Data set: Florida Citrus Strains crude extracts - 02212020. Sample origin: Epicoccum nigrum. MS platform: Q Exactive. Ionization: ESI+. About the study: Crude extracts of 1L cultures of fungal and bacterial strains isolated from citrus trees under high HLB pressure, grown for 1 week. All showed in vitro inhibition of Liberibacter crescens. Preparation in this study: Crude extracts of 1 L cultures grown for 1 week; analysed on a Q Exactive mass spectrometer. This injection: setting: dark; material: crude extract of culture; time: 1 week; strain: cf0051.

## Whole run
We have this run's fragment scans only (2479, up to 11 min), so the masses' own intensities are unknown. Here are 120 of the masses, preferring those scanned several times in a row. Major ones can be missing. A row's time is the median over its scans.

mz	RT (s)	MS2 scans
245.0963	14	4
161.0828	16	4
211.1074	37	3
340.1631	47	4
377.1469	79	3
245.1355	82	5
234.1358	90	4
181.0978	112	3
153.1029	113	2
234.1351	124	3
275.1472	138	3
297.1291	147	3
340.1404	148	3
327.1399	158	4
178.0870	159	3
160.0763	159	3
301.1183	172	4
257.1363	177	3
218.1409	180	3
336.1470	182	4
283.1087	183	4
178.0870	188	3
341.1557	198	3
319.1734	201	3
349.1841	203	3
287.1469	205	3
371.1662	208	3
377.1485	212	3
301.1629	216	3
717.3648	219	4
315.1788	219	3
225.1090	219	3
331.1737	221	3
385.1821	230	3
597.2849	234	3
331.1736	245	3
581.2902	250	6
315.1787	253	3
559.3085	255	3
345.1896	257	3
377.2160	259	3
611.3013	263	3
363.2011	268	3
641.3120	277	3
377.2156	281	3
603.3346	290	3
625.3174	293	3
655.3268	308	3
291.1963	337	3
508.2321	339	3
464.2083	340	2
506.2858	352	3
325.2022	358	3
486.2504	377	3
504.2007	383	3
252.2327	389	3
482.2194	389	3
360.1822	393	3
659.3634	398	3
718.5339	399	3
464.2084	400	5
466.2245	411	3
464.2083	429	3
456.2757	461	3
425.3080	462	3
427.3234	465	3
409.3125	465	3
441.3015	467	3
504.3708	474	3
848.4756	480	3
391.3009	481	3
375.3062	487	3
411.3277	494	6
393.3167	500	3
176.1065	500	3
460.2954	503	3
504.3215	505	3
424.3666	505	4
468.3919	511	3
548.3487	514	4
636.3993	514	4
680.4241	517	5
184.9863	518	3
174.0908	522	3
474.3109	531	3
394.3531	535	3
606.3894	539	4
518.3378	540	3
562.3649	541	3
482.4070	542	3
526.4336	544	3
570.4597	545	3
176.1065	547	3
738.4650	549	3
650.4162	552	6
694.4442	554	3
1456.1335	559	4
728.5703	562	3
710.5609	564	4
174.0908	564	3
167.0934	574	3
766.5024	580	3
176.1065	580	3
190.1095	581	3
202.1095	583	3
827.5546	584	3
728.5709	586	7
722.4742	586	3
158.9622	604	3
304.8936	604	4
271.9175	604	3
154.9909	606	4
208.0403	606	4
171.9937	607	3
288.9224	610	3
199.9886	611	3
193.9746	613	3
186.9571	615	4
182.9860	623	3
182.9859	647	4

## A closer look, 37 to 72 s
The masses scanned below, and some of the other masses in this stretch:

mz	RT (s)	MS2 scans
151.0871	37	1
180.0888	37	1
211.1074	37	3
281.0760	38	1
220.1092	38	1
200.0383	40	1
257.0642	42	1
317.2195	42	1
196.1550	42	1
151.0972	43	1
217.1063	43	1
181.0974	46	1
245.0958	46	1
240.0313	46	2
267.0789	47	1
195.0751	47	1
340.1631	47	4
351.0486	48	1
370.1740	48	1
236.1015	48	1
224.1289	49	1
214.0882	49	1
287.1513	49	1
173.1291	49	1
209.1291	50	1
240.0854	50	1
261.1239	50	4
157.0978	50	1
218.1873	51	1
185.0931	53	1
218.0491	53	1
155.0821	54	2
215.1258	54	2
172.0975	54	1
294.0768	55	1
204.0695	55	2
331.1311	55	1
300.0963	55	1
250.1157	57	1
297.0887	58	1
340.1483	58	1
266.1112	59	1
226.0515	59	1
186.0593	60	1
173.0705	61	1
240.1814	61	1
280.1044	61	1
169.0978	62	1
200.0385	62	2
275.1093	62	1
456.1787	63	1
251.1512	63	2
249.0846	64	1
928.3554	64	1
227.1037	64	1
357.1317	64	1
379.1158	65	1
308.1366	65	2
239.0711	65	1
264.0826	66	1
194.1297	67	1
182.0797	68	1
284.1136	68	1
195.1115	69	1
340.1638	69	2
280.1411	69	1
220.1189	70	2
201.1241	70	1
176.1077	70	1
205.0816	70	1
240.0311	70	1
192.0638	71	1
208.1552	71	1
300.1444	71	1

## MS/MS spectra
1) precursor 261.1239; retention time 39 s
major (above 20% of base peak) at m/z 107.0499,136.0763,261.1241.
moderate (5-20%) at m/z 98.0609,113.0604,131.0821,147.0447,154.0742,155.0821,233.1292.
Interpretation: Fragments: 233.1292 C13H17N2O2+, 155.0821 C7H11N2O2+, 147.0447 C9H7O2+, 136.0763 C8H10NO+, 107.0499 C7H7O+, 98.0609 C5H8NO+. Formula C14H16N2O3, ion [M+H]+. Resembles cyclo(tyrosyl-prolyl) (c1cc(O)ccc1CC1NC(=O)C2CCCN2C1=O) but not peak for peak; possibly an isomer.

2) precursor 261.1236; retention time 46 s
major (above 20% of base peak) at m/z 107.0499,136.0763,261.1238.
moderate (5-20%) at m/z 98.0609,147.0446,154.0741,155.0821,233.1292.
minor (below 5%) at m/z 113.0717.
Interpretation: C14H16N2O3, [M+H]+: cyclo(tyrosyl-prolyl) or an isomer (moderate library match). C(c1ccc(O)cc1)C1NC(=O)C2CCCN2C1=O

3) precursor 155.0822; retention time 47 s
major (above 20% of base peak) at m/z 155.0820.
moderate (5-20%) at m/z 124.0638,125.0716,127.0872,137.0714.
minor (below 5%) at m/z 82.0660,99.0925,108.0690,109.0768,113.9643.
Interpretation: The ion is C7H11N2O2+. Confidence 1.00.

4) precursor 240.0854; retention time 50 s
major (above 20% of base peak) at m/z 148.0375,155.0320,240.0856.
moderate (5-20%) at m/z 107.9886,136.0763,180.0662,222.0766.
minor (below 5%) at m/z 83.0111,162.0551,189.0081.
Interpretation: Ion formula probably C9H15NNaO5+. Confidence 0.60.

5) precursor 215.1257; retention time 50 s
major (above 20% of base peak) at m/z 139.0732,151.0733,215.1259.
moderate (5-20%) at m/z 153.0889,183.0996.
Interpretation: Neutral losses: CH4O to 183.0996. [M+H]+ of C7H14N6O2; a weak lead is 2-N,4-N-bis(methoxymethyl)-1,3,5-triazine-2,4,6-triamine, COCNc1nc(N)nc(NCOC)n1 or something close to it. Confidence 0.51.

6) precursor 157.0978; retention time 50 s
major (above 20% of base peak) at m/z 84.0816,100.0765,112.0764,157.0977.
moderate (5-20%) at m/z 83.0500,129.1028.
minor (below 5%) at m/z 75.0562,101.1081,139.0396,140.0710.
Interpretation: Assigned ions: 112.0764 C6H10NO+, 100.0765 C5H10NO+, 84.0816 C5H10N+. Likely formula C7H12N2O2 ([M+H]+, ion C7H13N2O2+). Confidence 0.97. Likely class: Carboxylic acids and derivatives.

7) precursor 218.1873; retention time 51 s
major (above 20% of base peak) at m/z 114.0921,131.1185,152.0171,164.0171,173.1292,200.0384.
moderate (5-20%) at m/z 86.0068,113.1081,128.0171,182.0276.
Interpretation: Neutral losses: C2H7N to 173.1292. Fragments with one fitting formula: 173.1292 C8H17N2O2+, 131.1185 C6H15N2O+, 114.0921 C6H12NO+, 113.1081 C6H13N2+.

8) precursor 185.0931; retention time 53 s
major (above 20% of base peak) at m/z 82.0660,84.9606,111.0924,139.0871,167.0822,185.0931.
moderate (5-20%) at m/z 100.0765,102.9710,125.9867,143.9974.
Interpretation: Neutral losses: H2O to 167.0822, CH2O2 to 139.0871, C2H2O3 to 111.0924. Assigned product ions: 167.0822 C8H11N2O2+, 139.0871 C7H11N2O+. Likely formula C8H12N2O3 ([M+H]+, ion C8H13N2O3+). Confidence 0.79.
Possible structures for C8H12N2O3 [M+H]+ (probability):
  5-(2-oxo-1H-imidazol-3-yl)pentanoic acid, O=C(O)CCCCn1cc[nH]c1=O 0.29
  none of these 0.71

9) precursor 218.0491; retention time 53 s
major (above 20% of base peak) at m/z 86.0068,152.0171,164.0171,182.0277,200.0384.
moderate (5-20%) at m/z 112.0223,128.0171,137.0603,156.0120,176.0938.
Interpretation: Peaks explained: 200.0384 C8H10NO3S+, 164.0171 C8H6NOS+. Likely formula C8H11NO4S ([M+H]+, ion C8H12NO4S+). Confidence 0.99.

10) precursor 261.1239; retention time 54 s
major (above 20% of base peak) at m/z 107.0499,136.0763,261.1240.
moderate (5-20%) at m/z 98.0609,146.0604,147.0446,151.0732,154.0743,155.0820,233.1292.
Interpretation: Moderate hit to cyclo(tyrosyl-prolyl), c1cc(O)ccc1CC1NC(=O)C2CCCN2C1=O; C14H16N2O3 as [M+H]+. The formula is firmer than the structure.

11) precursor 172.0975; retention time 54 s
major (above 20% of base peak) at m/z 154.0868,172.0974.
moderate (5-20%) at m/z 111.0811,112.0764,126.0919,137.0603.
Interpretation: Likely formula C8H13NO3 ([M+H]+, ion C8H14NO3+). Confidence 0.78.

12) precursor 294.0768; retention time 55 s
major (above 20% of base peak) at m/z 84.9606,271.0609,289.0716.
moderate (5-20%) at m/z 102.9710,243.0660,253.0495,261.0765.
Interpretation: Likely calcium adduct ion: CaC11H19O5Na+. Confidence 0.55.

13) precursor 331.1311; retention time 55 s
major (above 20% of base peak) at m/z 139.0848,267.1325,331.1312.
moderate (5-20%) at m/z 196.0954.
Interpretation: Assigned product ions: 267.1325 C11H20N2NaO4+, 196.0954 C8H15NNaO3+, 139.0848 C5H12N2NaO+. Likely formula C12H24N2O5S ([M+Na]+, ion C12H24N2NaO5S+). Confidence 0.87.
Possible structures for C12H24N2O5S [M+Na]+ (probability):
  C[S+]([O-])CCNC(=O)CCNC(=O)C(O)C(C)(C)CO (in silico) 0.14
  none of these 0.86

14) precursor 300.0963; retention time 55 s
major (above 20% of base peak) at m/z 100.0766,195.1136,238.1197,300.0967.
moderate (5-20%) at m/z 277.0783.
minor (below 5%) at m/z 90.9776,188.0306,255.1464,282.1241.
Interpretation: The ion is C13H15N3NaO4+. This ion alone may not settle the call.

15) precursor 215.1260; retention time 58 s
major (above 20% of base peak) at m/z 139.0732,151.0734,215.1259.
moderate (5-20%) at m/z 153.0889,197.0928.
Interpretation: [M+H]+ of C7H14N6O2; a weak lead is 2-N,4-N-bis(methoxymethyl)-1,3,5-triazine-2,4,6-triamine, COCNc1nc(N)nc(NCOC)n1 or something close to it. Confidence 0.51.

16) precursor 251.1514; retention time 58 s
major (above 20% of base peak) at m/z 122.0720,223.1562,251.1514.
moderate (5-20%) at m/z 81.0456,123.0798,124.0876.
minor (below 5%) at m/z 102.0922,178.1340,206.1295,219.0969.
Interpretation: Neutral losses: CO to 223.1562. Likely formula C12H18N4O2 ([M+H]+, ion C12H19N4O2+). Confidence 0.74. Likely class: Diazines.
Possible structures for C12H18N4O2 [M+H]+ (probability):
  CC(=CCCO)N(C=O)Cc1cnc(C)nc1N 0.19
  CCC(=O)C(C)N(C=O)Cc1cnc(C)nc1N (in silico) 0.09
  none of these 0.72

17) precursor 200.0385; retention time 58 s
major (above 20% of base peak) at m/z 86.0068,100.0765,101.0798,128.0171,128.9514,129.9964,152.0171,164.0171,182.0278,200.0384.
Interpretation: The ion is C8H10NO3S+. Confidence 1.00.

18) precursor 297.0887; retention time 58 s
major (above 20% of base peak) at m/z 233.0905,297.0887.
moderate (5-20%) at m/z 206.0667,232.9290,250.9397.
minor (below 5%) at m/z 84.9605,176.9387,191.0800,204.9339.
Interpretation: Ion formula probably C16H13N2O4+. This spectrum alone may not be enough to confirm it.

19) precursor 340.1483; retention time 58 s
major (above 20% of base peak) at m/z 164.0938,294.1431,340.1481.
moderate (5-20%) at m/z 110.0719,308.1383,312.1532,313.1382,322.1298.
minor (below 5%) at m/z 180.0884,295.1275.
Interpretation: Neutral losses: HCN to 313.1382, CO to 312.1532, CH2O2 to 294.1431. Fragments with one fitting formula: 164.0938 C7H10N5+, 110.0719 C5H8N3+.

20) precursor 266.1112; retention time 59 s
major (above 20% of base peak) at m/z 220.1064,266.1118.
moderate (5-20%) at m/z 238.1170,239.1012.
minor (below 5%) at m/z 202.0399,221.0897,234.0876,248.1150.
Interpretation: Neutral losses: HCN to 239.1012, CO to 238.1170, CH2O2 to 220.1064.

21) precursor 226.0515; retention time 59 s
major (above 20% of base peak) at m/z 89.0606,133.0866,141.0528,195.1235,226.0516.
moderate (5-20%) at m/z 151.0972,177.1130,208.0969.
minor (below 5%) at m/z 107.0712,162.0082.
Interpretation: Fragments with one fitting formula: 89.0606 C4H9O2+. Often a marker: 89.0606 (polyethylene glycol unit); isomers are possible.

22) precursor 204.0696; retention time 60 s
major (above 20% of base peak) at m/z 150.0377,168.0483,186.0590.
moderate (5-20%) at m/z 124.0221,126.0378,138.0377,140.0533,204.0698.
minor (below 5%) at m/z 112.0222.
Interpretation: Ion formula probably C8H14NO3S+. Confidence 0.51.

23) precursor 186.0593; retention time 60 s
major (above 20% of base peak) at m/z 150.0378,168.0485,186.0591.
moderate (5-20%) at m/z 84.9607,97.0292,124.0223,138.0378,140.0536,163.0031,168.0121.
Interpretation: Neutral losses: H2O to 168.0485, 2 H2O to 150.0378, CH2O2 to 140.0536. Fragments: 168.0485 C8H10NOS+, 150.0378 C8H8NS+, 140.0536 C7H10NS+, 138.0378 C7H8NS+, 124.0223 C6H6NS+, 97.0292 C5H5O2+. Ion formula probably C8H12NO2S+. Confidence 0.65.
Possible structures for C8H11NO2S [M+H]+ (probability):
  5-(1,3-thiazol-2-yl)pentanoic acid, O=C(O)CCCCc1nccs1 0.10
  none of these 0.90

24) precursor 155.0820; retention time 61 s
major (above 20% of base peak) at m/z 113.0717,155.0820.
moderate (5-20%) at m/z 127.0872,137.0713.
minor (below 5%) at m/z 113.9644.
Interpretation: The ion is C7H11N2O2+. Confidence 1.00.

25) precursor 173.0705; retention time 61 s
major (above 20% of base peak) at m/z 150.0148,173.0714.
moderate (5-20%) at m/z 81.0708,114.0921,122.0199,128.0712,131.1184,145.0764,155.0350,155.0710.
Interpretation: Neutral losses: CO to 145.0764. Fragments with one fitting formula: 145.0764 C9H9N2+, 128.0712 C6H10NO2+, 81.0708 C6H9+.

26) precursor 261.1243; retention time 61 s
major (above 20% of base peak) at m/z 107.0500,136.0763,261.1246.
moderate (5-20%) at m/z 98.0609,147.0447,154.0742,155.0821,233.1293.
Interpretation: Assigned product ions: 155.0821 C7H11N2O2+, 136.0763 C8H10NO+, 107.0500 C7H7O+, 98.0609 C5H8NO+. Formula C14H16N2O3, ion [M+H]+. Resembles cyclo(tyrosyl-prolyl) (O=C1NC(Cc2ccc(O)cc2)C(=O)N2CCCC12) but not peak for peak; possibly an isomer.

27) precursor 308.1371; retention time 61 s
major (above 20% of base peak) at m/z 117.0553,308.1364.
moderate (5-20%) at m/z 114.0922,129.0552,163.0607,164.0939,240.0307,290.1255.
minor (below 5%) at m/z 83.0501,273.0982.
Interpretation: Fragments with one fitting formula: 164.0939 C7H10N5+, 129.0552 C6H9O3+, 117.0553 C5H9O3+, 114.0922 C6H12NO+, 83.0501 C5H7O+.

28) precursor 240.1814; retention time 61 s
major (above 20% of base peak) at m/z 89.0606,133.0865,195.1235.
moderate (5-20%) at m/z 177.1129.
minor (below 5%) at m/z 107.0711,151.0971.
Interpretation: Neutral losses: C2H7N to 195.1235. Likely 3,6,9,12-Tetraoxatetradecan-1-ol, CCOCCOCCOCCOCCO (C10H22O5, [M+NH4]+). Confidence 0.73.
Possible structures for C10H22O5 [M+NH4]+ (probability):
  3,6,9,12-Tetraoxatetradecan-1-ol, CCOCCOCCOCCOCCO 0.73
  none of these 0.27

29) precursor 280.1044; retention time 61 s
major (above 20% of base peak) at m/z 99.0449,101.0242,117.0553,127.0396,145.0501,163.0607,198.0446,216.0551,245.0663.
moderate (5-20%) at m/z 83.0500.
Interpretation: Fragments: 163.0607 C6H11O5+, 145.0501 C6H9O4+, 117.0553 C5H9O3+. Likely formula C10H14O8 ([M+NH4]+, ion C10H18NO8+). Confidence 0.99.

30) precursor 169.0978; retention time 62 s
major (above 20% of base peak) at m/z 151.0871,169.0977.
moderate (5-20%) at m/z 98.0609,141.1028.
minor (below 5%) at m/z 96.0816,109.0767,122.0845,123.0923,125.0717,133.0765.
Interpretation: Neutral losses: H2O to 151.0871, CO to 141.1028. [M+H]+ of C8H12N2O2; best candidate, uncertain: Cyclo(-Ala-Pro), CC1N=C(O)C2CCCN2C1=O. Confidence 0.61.
Possible structures for C8H12N2O2 [M+H]+ (probability):
  Cyclo(-Ala-Pro), CC1N=C(O)C2CCCN2C1=O 0.61
  3-[2-[[(Z)-3-oxoprop-1-enyl]amino]ethylamino]prop-2-enal, O=CC=CNCCNC=CC=O 0.05
  none of these 0.34

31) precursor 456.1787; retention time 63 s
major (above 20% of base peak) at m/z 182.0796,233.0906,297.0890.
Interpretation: Formula candidates: C23H26N3O7+ 0.63. If right, neutral C23H25N3O7, [M+H]+.

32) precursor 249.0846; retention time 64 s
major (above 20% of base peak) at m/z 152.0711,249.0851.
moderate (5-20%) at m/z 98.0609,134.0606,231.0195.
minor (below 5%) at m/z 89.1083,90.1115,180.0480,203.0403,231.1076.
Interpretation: Fragments with one fitting formula: 152.0711 C8H10NO2+, 98.0609 C5H8NO+, 89.1083 C4H13N2+.

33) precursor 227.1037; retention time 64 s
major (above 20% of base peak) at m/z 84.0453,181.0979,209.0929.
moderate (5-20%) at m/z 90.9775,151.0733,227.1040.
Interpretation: Neutral losses: H2O to 209.0929, CH2O2 to 181.0979. Fragment formulas: 209.0929 C10H13N2O3+, 181.0979 C9H13N2O2+, 84.0453 C4H6NO+. [M+H]+ of C10H14N2O4; a weak lead is PyroGlu-Pro, O=C1CCC(C(=O)N2CCCC2C(=O)O)N1 or something close to it. Confidence 0.50.

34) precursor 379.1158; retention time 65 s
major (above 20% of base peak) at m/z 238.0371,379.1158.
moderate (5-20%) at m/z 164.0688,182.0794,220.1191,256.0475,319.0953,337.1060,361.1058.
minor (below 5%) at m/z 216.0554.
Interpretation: Assigned ions: 361.1058 C15H19ClN4NaO3+, 319.0953 C13H17ClN4NaO2+, 256.0475 C8H12ClN3NaO3+, 238.0371 C8H10ClN3NaO2+, 182.0794 C7H13NNaO3+, 164.0688 C7H11NNaO2+. Ion formula probably C15H21ClN4NaO4+. Confidence 0.73.

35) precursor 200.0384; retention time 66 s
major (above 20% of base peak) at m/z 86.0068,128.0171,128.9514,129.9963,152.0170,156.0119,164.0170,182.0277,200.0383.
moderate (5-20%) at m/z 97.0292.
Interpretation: The ion is C8H10NO3S+. Confidence 1.00.

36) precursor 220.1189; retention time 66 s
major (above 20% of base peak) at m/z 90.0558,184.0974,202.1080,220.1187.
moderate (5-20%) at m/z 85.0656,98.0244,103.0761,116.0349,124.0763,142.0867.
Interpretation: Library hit: pantothenic acid; C9H17NO5; [M+H]+; CC(C)(CO)C(O)C(=O)NCCC(=O)O. Isomers are not excluded.

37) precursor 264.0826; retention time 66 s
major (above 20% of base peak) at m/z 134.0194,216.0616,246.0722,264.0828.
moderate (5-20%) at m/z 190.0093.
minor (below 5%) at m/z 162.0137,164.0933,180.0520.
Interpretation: Elutes with scan 36, and the two masses fit one molecule, C9H17NO5, as [M+H]+ there and [M+2Na-H]+ here. From this scan alone: Neutral losses: H2O to 246.0722. Formula candidates: C10H19NO3PS+ 0.17.

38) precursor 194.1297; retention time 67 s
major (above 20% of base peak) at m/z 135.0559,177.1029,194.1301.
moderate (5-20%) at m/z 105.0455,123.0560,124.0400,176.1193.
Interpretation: Neutral losses: NH3 to 177.1029, C3H9N to 135.0559. Assigned product ions: 177.1029 C10H13N2O+, 176.1193 C10H14N3+, 135.0559 C7H7N2O+, 105.0455 C6H5N2+. Likely N-(4-aminobutyl)pyridine-2-carboxamide, NCCCCNC(=O)c1ccccn1 (C10H15N3O, [M+H]+). Confidence 0.80. Likely class: Pyridines and derivatives.
Possible structures for C10H15N3O [M+H]+ (probability):
  N-(4-aminobutyl)pyridine-2-carboxamide, NCCCCNC(=O)c1ccccn1 0.80
  none of these 0.20

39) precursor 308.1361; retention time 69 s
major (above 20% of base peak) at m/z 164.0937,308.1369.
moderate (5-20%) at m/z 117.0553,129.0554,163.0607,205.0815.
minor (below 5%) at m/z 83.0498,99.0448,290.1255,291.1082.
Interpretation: Neutral losses: H2O to 290.1255. Fragments with one fitting formula: 164.0937 C7H10N5+, 129.0554 C6H9O3+, 117.0553 C5H9O3+, 99.0448 C5H7O2+, 83.0498 C5H7O+.

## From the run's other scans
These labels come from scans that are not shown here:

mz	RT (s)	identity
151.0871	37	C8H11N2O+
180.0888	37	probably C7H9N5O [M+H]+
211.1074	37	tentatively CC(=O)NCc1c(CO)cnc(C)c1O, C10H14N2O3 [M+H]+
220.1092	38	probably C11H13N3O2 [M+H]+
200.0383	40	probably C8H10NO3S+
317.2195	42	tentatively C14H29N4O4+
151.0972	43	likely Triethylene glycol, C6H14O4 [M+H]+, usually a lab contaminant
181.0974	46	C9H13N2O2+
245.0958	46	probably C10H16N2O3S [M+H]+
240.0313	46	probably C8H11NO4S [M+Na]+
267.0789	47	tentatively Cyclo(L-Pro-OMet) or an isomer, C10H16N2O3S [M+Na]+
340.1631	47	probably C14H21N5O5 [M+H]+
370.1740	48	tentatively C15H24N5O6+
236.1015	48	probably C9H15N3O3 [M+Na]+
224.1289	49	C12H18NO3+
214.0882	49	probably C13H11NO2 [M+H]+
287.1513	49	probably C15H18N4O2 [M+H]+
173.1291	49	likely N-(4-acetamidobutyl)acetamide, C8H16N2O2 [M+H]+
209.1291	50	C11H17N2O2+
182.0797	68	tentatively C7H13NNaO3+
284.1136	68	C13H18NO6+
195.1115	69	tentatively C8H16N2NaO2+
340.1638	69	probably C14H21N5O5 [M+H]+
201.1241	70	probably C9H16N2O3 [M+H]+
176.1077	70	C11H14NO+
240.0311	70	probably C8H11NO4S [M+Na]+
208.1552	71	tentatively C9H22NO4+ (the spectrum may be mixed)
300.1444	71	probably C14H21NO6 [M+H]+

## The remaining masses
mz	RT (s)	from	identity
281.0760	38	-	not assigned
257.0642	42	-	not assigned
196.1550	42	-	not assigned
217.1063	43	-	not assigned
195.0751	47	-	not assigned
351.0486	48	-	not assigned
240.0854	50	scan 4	tentatively C9H15NNaO5+
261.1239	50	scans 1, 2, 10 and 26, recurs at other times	tentatively cyclo(tyrosyl-prolyl) or an isomer, C14H16N2O3 [M+H]+ (perhaps background, or a peak's tail)
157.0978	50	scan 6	probably C7H12N2O2 [M+H]+
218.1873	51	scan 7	not assigned
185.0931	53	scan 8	probably C8H12N2O3 [M+H]+
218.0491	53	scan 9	probably C8H11NO4S [M+H]+
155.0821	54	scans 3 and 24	C7H11N2O2+
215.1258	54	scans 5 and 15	tentatively 2-N,4-N-bis(methoxymethyl)-1,3,5-triazine-2,4,6-triamine or an isomer, C7H14N6O2 [M+H]+, usually a lab contaminant
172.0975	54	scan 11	probably C8H13NO3 [M+H]+
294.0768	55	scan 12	probably a calcium adduct ion
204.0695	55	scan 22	tentatively C8H14NO3S+
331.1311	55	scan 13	probably C12H24N2O5S [M+Na]+
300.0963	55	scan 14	probably C13H15N3NaO4+
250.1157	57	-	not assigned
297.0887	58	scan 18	tentatively C16H13N2O4+
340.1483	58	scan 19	not assigned
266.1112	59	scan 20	not assigned
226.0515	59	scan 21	not assigned
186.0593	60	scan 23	tentatively C8H12NO2S+
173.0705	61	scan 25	not assigned
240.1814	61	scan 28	likely 3,6,9,12-Tetraoxatetradecan-1-ol, C10H22O5 [M+NH4]+, usually a lab contaminant
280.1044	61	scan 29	probably C10H14O8 [M+NH4]+
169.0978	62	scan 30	tentatively Cyclo(-Ala-Pro), C8H12N2O2 [M+H]+
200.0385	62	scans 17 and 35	C8H10NO3S+
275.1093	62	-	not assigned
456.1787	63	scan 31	not assigned
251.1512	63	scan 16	probably C12H18N4O2 [M+H]+
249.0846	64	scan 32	not assigned
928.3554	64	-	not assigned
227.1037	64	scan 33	tentatively PyroGlu-Pro or an isomer, C10H14N2O4 [M+H]+
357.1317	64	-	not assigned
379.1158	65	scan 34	tentatively C15H21ClN4NaO4+
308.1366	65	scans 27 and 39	not assigned
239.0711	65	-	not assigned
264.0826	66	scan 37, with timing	probably [M+2Na-H]+ of the molecule that gives 220.1189 (putatively pantothenic acid)
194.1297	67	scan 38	likely N-(4-aminobutyl)pyridine-2-carboxamide, C10H15N3O [M+H]+
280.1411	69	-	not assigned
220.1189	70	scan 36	putatively pantothenic acid, C9H17NO5 [M+H]+
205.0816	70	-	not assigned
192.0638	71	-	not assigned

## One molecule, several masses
- At 70 s, 2 masses probably come from one molecule, putatively pantothenic acid (C9H17NO5): 220.1189 [M+H]+ and 264.0826 [M+2Na-H]+.